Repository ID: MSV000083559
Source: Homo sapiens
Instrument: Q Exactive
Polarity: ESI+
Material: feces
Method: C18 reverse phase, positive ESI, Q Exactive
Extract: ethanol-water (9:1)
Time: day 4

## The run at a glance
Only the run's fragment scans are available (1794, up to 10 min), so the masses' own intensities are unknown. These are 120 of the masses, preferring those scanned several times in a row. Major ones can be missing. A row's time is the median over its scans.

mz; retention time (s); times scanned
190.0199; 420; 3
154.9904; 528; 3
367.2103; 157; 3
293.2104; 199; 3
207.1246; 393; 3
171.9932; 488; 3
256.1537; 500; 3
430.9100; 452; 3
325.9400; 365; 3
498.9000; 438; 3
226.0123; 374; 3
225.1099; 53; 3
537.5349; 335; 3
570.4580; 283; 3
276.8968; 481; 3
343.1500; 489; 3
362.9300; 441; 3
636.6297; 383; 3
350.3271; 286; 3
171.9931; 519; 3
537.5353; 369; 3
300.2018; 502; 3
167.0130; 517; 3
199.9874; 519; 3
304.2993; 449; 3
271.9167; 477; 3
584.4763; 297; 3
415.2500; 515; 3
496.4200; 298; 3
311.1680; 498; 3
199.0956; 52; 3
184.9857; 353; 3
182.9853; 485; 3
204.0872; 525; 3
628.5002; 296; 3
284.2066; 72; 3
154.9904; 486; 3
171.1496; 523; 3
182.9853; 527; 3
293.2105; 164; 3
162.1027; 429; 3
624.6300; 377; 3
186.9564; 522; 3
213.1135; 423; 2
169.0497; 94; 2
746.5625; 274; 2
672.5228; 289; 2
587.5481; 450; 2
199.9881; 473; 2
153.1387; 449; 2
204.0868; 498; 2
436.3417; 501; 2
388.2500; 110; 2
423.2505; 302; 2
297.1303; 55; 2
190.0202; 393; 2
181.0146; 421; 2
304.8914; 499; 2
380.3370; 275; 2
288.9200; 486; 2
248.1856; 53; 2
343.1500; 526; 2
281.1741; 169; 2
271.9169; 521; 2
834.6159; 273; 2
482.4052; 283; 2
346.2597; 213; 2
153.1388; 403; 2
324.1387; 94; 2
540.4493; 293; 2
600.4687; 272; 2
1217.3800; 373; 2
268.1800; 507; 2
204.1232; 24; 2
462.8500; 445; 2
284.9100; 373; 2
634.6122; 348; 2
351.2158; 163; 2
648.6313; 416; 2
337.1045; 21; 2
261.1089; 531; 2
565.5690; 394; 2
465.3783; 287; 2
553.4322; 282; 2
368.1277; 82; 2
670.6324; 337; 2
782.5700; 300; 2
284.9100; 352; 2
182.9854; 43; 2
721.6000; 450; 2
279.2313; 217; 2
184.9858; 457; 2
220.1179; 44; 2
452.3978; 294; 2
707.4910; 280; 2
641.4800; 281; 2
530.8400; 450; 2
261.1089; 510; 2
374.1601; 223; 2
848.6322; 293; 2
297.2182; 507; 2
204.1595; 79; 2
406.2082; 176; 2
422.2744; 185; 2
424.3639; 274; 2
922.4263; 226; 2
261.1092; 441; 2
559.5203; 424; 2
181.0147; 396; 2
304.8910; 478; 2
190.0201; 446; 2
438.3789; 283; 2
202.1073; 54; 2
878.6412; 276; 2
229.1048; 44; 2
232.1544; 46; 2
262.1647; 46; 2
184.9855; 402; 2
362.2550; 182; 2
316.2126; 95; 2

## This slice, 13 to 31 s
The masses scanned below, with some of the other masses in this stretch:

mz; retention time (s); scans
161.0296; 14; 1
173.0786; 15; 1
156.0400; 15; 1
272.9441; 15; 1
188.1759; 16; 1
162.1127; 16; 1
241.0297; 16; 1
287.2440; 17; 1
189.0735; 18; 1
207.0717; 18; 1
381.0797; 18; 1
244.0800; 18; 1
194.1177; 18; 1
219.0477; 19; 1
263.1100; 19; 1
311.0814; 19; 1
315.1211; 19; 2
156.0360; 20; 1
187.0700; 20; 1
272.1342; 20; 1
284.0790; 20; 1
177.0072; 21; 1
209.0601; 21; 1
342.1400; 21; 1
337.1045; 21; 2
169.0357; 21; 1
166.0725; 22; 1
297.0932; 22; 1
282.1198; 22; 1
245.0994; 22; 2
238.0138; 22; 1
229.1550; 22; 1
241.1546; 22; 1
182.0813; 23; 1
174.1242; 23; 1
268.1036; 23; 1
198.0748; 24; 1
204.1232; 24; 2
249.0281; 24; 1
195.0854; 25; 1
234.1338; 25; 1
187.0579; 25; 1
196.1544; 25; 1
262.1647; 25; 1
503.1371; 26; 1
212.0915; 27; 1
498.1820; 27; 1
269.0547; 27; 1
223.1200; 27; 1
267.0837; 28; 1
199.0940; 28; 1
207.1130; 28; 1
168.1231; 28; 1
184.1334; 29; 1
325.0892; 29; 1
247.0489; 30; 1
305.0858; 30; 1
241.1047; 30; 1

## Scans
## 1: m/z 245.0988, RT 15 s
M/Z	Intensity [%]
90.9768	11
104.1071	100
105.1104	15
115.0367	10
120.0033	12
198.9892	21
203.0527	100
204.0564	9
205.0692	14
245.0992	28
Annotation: Tentative composition C9H18NaO6+. A better scan would help confirm this.

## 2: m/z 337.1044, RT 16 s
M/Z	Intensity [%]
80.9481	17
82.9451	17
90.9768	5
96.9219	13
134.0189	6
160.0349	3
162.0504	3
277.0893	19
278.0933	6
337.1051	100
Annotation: Tentative composition C18H18NaO5+. This ion alone may not settle the call.

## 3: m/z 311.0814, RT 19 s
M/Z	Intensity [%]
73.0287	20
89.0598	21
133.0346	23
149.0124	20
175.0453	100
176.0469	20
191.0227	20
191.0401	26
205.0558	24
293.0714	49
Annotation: Mass differences fit H2O to 293.0714. Fragments with one fitting formula: 89.0598 C4H9O2+, 73.0287 C3H5O2+. Tentative formulas, best first: C12H15N4O4S+ 0.36.

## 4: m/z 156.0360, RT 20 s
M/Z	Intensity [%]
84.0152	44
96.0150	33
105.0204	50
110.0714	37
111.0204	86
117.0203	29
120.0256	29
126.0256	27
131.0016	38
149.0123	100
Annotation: Mass differences fit CH2O to 126.0256, C2H4O2 to 96.0150.

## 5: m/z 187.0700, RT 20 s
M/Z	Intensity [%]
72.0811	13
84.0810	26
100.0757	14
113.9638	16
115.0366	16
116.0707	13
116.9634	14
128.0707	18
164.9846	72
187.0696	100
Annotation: Fragments with one fitting formula: 116.0707 C5H10NO2+, 84.0810 C5H10N+, 72.0811 C4H10N+.

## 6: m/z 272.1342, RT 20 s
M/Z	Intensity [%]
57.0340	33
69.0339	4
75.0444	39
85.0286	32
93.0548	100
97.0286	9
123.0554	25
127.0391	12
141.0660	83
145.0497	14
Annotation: Fragments with one fitting formula: 93.0548 C3H9O3+, 75.0444 C3H7O2+, 57.0340 C3H5O+.

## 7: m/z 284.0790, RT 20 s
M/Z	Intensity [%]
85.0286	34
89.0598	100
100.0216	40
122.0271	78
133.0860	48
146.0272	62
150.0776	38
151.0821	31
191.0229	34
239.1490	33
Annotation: C9H18NO7S+; most likely C9H17NO7S as [M+H]+. No structure assigned. (p = 0.97).
Fragment ions: 85.0286 C4H5O2+; 89.0598 C4H9O2+; 100.0216 C4H6NS+; 122.0271 C3H8NO2S+; 133.0860 C6H13O3+; 146.0272 C5H8NO2S+

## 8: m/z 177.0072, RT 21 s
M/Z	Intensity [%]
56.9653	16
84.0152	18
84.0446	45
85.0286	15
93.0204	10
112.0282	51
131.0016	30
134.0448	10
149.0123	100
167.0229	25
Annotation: Likely metal adduct ion. (p = 0.70)

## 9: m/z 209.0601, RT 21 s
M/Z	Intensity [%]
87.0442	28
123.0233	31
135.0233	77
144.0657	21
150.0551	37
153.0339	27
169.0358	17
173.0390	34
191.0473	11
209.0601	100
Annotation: Probably not a sample metabolite as such: calcium adduct ion, CaC8H13N2O2+. (p = 0.61)

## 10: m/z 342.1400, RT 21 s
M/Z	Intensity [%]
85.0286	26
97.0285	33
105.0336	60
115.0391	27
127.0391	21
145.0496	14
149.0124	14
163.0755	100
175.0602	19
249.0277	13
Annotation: C12H24NO10+; most likely C12H20O10 as [M+NH4]+. No structure assigned. (p = 0.93).
Fragment ions: 85.0286 C4H5O2+; 97.0285 C5H5O2+; 105.0336 C7H5O+; 115.0391 C5H7O3+; 127.0391 C6H7O3+; 145.0496 C6H9O4+; 163.0755 C10H11O2+; 175.0602 C7H11O5+

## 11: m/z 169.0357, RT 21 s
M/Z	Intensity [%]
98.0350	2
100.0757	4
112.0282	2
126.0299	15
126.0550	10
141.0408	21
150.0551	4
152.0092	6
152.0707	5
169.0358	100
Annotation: Tentatively Uric acid, O=c1[nH]c(=O)c2[nH]c(O)nc2[nH]1 (C5H4N4O3, [M+H]+). (p = 0.51).
Fragment ions: 98.0350 C3H4N3O+ (loss of C2HNO2); 126.0299 C4H4N3O2+ (loss of HNCO); 141.0408 C4H5N4O2+ (loss of CO); 169.0358 C5H5N4O3+ (precursor)
Possible structures for C5H4N4O3 [M+H]+ (probability): Uric acid, O=c1[nH]c(=O)c2[nH]c(O)nc2[nH]1: 51%; 2,4-dihydro-1H-pyrazolo[4,3-d]pyrimidine-3,5,7-trione, O=c1[nH]c(=O)c2[nH][nH]c(=O)c2[nH]1: 4%; other: 45%

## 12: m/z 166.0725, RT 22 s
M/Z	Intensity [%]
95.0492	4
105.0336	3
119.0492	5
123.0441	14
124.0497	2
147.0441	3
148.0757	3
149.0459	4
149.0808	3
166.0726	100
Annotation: Tentative composition C6H8N5O+.

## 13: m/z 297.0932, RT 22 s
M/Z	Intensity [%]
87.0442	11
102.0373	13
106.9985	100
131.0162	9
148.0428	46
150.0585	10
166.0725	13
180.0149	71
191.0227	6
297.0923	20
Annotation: Formula C10H20N2O4S2, ion [M+H]+. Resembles Penicillamine disulfide (CC(C)(SSC(C)(C)C(N)C(=O)O)C(N)C(=O)O) but not peak for peak; possibly an isomer.
Fragment ions: 102.0373 C4H8NS+; 106.9985 C3H7S2+; 131.0162 C5H7O2S+; 148.0428 C5H10NO2S+; 150.0585 C5H12NO2S+; 180.0149 C5H10NO2S2+; 297.0923 C10H21N2O4S2+ (precursor)

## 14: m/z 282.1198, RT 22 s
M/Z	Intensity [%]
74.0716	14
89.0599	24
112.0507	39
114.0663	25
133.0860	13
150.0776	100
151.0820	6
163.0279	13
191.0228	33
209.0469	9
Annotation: The ion is C11H16N5O4+. (p = 1.00).
Fragment ions: 89.0599 C4H9O2+; 112.0507 C4H6N3O+; 114.0663 C4H8N3O+; 133.0860 C6H13O3+; 150.0776 C6H8N5+; 191.0228 C9H5NO4+•

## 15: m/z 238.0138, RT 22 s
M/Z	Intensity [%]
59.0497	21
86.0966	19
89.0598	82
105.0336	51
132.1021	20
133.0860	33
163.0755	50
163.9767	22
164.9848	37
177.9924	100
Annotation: Probably not a sample metabolite as such: iron adduct ion, FeC6H14O6+. (p = 0.88)

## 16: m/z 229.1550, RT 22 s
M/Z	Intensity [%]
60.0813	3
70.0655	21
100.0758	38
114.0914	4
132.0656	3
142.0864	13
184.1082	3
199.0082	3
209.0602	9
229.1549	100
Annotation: The ion is C11H21N2O3+. (p = 0.97).
Fragment ions: 60.0813 C3H10N+; 70.0655 C4H8N+; 100.0758 C5H10NO+; 114.0914 C6H12NO+; 132.0656 C5H10NO3+ (loss of C6H11N); 142.0864 C7H12NO2+ (loss of C4H9NO); 229.1549 C11H21N2O3+ (precursor)
Possible structures (probability): Tmap, CC(C(=O)N1CCCC1C(=O)[O-])[N+](C)(C)C as [M]+: 23%; C[N+](C)(C)CCC(=O)N1CCCC1C(=O)O as [M]+ (in silico): 3%; other: 74%

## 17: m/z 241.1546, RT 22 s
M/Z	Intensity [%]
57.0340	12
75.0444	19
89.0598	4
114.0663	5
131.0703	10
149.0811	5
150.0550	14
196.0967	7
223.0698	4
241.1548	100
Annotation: The ion is C12H21N2O3+. (p = 0.97).
Fragment ions: 57.0340 C3H5O+; 75.0444 C3H7O2+; 131.0703 C6H11O3+; 196.0967 C10H14NO3+ (loss of C2H7N); 241.1548 C12H21N2O3+ (precursor)

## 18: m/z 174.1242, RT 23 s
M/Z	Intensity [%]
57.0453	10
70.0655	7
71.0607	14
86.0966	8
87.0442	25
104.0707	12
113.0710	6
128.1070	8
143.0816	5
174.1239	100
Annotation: C7H16N3O2+; most likely C7H15N3O2 as [M+H]+. No structure assigned. (p = 0.90).
Fragment ions: 57.0453 C2H5N2+; 70.0655 C4H8N+; 71.0607 C3H7N2+; 86.0966 C5H12N+ (loss of C2H4N2O2); 87.0442 C4H7O2+ (loss of C3H9N3); 104.0707 C4H10NO2+ (loss of C3H6N2); 113.0710 C5H9N2O+ (loss of C2H7NO); 143.0816 C6H11N2O2+ (loss of CH5N); 174.1239 C7H16N3O2+ (precursor)
Possible structures for C7H15N3O2 [M+H]+ (probability): CN=C(NC)NCCCC(=O)O (in silico): 22%; other: 78%

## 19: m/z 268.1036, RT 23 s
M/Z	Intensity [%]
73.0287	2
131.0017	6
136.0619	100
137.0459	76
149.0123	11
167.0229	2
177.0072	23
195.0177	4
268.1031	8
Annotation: Tentatively Adenosine, Nc1ncnc2c1ncn2C1OC(CO)C(O)C1O (C10H13N5O4, [M+H]+). (p = 0.66).
Fragment ions: 136.0619 C5H6N5+; 137.0459 C5H5N4O+; 268.1031 C10H14N5O4+ (precursor)
Possible structures for C10H13N5O4 [M+H]+ (probability): Adenosine, Nc1ncnc2c1ncn2C1OC(CO)C(O)C1O: 66%; other: 34%

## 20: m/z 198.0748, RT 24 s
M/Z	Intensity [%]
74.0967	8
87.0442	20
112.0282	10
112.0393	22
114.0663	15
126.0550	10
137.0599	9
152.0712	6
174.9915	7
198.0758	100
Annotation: C9H12NO4+; most likely C9H11NO4 as [M+H]+. No structure assigned. (p = 0.74).
Fragment ions: 87.0442 C4H7O2+; 112.0393 C5H6NO2+ (loss of C4H6O2); 126.0550 C6H8NO2+ (loss of C3H4O2); 137.0599 C8H9O2+ (loss of CH3NO2); 152.0712 C8H10NO2+ (loss of CH2O2); 198.0758 C9H12NO4+ (precursor)

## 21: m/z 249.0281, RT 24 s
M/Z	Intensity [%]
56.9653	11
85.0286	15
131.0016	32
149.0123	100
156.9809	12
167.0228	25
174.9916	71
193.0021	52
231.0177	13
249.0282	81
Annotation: Likely metal adduct ion. (p = 0.68)

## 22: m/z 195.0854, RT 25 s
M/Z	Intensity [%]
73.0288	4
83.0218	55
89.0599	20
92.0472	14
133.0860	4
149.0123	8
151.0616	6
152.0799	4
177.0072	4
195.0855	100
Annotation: C6H12N4NaO2+; most likely C6H12N4O2 as [M+Na]+. No structure assigned. (p = 0.94).
Fragment ions: 73.0288 C3H5O2+; 89.0599 C4H9O2+; 92.0472 C4H7NNa+; 152.0799 C5H11N3NaO+ (loss of HNCO); 195.0855 C6H12N4NaO2+ (precursor)
Possible structures for C6H12N4O2 [M+Na]+ (probability): 1-(carbamoylamino)but-1-enylurea, CCC=C(NC(N)=O)NC(N)=O: 15%; NC(=O)NC1CCCN1C(N)=O (in silico): 13%; Crotonylidene diurea, CC1CC(NC(N)=O)NC(=O)N1: 5%; [1-(carbamoylamino)cyclobutyl]urea, NC(=O)NC1(NC(N)=O)CCC1: 5%; other: 62%

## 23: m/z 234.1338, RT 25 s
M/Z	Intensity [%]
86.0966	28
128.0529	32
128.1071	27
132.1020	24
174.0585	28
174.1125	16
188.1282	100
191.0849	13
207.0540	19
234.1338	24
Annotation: C10H20NO5+; most likely C10H19NO5 as [M+H]+. No structure assigned. (p = 0.97).
Fragment ions: 86.0966 C5H12N+; 128.1071 C7H14NO+; 132.1020 C6H14NO2+; 174.1125 C8H16NO3+ (loss of C2H4O2); 188.1282 C9H18NO3+ (loss of CH2O2); 234.1338 C10H20NO5+ (precursor)
Possible structures for C10H19NO5 [M+H]+ (probability): CC(C)CC(NCC(O)CC(=O)O)C(=O)O (in silico): 11%; CC(C)CC(NC(=O)CC(O)CO)C(=O)O (in silico): 3%; other: 86%

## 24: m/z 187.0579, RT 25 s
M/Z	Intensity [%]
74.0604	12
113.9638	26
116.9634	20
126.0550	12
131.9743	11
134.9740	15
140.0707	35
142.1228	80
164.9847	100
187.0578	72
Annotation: Not annotated.

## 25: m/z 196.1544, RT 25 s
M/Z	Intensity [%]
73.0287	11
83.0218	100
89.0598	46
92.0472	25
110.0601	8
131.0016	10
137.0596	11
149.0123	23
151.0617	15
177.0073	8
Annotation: The ion is C8H22NO4+. A better scan would help confirm this.

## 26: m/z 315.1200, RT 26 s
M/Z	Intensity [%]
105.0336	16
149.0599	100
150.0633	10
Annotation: Tentative formulas, best first: C13H19N2O7+ 0.23.

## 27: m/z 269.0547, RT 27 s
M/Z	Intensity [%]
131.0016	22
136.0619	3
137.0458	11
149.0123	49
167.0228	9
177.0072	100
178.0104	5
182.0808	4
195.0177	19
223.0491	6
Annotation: Likely metal adduct ion. (p = 0.77)

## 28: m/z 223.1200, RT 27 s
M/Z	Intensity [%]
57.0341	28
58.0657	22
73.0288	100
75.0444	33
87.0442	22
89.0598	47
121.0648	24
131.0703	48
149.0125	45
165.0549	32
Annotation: Fragments with one fitting formula: 89.0598 C4H9O2+, 87.0442 C4H7O2+, 75.0444 C3H7O2+, 73.0288 C3H5O2+, 58.0657 C3H8N+, 57.0341 C3H5O+.

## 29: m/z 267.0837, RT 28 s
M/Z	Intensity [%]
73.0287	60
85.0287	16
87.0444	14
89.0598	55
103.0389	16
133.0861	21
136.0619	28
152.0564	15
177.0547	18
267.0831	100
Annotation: Fragments with one fitting formula: 103.0389 C4H7O3+, 89.0598 C4H9O2+, 87.0444 C4H7O2+, 85.0287 C4H5O2+, 73.0287 C3H5O2+.

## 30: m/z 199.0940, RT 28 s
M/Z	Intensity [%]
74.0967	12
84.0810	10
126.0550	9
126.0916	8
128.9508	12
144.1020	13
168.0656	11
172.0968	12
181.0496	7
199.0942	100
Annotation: Not annotated.

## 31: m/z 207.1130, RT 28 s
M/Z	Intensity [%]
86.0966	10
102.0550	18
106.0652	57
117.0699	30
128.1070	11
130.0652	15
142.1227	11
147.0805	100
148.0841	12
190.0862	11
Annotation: The ion is C11H15N2O2+. (p = 0.97).
Fragment ions: 86.0966 C5H12N+; 102.0550 C4H8NO2+; 106.0652 C7H8N+; 117.0699 C9H9+ (loss of C2H6N2O2); 130.0652 C9H8N+ (loss of C2H7NO2); 147.0805 C10H11O+ (loss of CH4N2O); 190.0862 C11H12NO2+ (loss of NH3)

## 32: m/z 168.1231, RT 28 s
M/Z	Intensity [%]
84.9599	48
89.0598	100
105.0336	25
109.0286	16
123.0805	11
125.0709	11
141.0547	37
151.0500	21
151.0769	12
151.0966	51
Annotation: Tentatively Triethylene glycol, OCCOCCOCCO (C6H14O4, [M+NH4]+).

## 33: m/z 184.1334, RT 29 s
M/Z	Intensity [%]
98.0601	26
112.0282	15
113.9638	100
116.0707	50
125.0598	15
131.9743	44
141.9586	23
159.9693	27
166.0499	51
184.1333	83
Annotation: C10H18NO2+; most likely C10H17NO2 as [M+H]+. No structure assigned. Much of the strong signal is not assigned to this ion.

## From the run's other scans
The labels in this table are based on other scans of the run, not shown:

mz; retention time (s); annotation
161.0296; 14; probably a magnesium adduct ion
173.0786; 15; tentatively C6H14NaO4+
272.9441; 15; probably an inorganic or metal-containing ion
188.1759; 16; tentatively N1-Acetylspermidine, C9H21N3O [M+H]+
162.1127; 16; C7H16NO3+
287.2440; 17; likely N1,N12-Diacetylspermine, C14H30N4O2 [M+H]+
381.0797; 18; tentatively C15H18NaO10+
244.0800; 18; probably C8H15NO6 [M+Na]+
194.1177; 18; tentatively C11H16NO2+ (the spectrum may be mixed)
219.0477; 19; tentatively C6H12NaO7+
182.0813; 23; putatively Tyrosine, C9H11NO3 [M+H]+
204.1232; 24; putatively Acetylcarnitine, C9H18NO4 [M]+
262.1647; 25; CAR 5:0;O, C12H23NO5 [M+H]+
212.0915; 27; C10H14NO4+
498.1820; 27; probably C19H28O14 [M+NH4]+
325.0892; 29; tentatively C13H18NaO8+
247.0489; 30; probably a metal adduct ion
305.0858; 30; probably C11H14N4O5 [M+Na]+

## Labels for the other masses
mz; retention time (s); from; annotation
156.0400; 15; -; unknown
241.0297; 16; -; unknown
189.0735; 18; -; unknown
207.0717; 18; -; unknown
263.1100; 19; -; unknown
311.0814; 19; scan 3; unknown
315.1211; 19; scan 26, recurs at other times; unknown (perhaps background, or a peak's tail)
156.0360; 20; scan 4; unknown
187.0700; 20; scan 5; unknown
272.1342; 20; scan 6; unknown
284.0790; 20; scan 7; probably C9H17NO7S [M+H]+
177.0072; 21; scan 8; probably a metal adduct ion
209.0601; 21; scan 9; probably a calcium adduct ion
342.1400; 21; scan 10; probably C12H20O10 [M+NH4]+
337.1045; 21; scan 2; tentatively C18H18NaO5+
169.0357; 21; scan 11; tentatively Uric acid, C5H4N4O3 [M+H]+
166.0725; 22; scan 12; tentatively C6H8N5O+
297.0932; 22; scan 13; tentatively Penicillamine disulfide or an isomer, C10H20N2O4S2 [M+H]+
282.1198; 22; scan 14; C11H16N5O4+
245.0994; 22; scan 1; tentatively C9H18NaO6+
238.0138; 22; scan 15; probably an iron adduct ion
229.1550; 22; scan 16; C11H21N2O3+
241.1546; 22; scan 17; C12H21N2O3+
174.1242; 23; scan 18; probably C7H15N3O2 [M+H]+
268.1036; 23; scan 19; tentatively Adenosine, C10H13N5O4 [M+H]+
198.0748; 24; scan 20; probably C9H11NO4 [M+H]+
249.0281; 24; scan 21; probably a metal adduct ion
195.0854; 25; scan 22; probably C6H12N4O2 [M+Na]+
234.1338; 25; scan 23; probably C10H19NO5 [M+H]+
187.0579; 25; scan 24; unknown
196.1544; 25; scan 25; probably C8H22NO4+
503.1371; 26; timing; probably [M+Na]+ of the molecule that gives 498.1820 (C19H28O14)
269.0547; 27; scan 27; probably a metal adduct ion
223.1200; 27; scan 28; unknown
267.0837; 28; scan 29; unknown
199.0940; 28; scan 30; unknown
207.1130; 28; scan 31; C11H15N2O2+
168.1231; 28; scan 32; tentatively Triethylene glycol, C6H14O4 [M+NH4]+, usually a lab contaminant
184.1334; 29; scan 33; probably C10H17NO2 [M+H]+ (the spectrum may be mixed)
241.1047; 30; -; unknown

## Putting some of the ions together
- At 27 s, 2 masses probably come from one molecule, C19H28O14: 498.1820 [M+NH4]+ and 503.1371 [M+Na]+.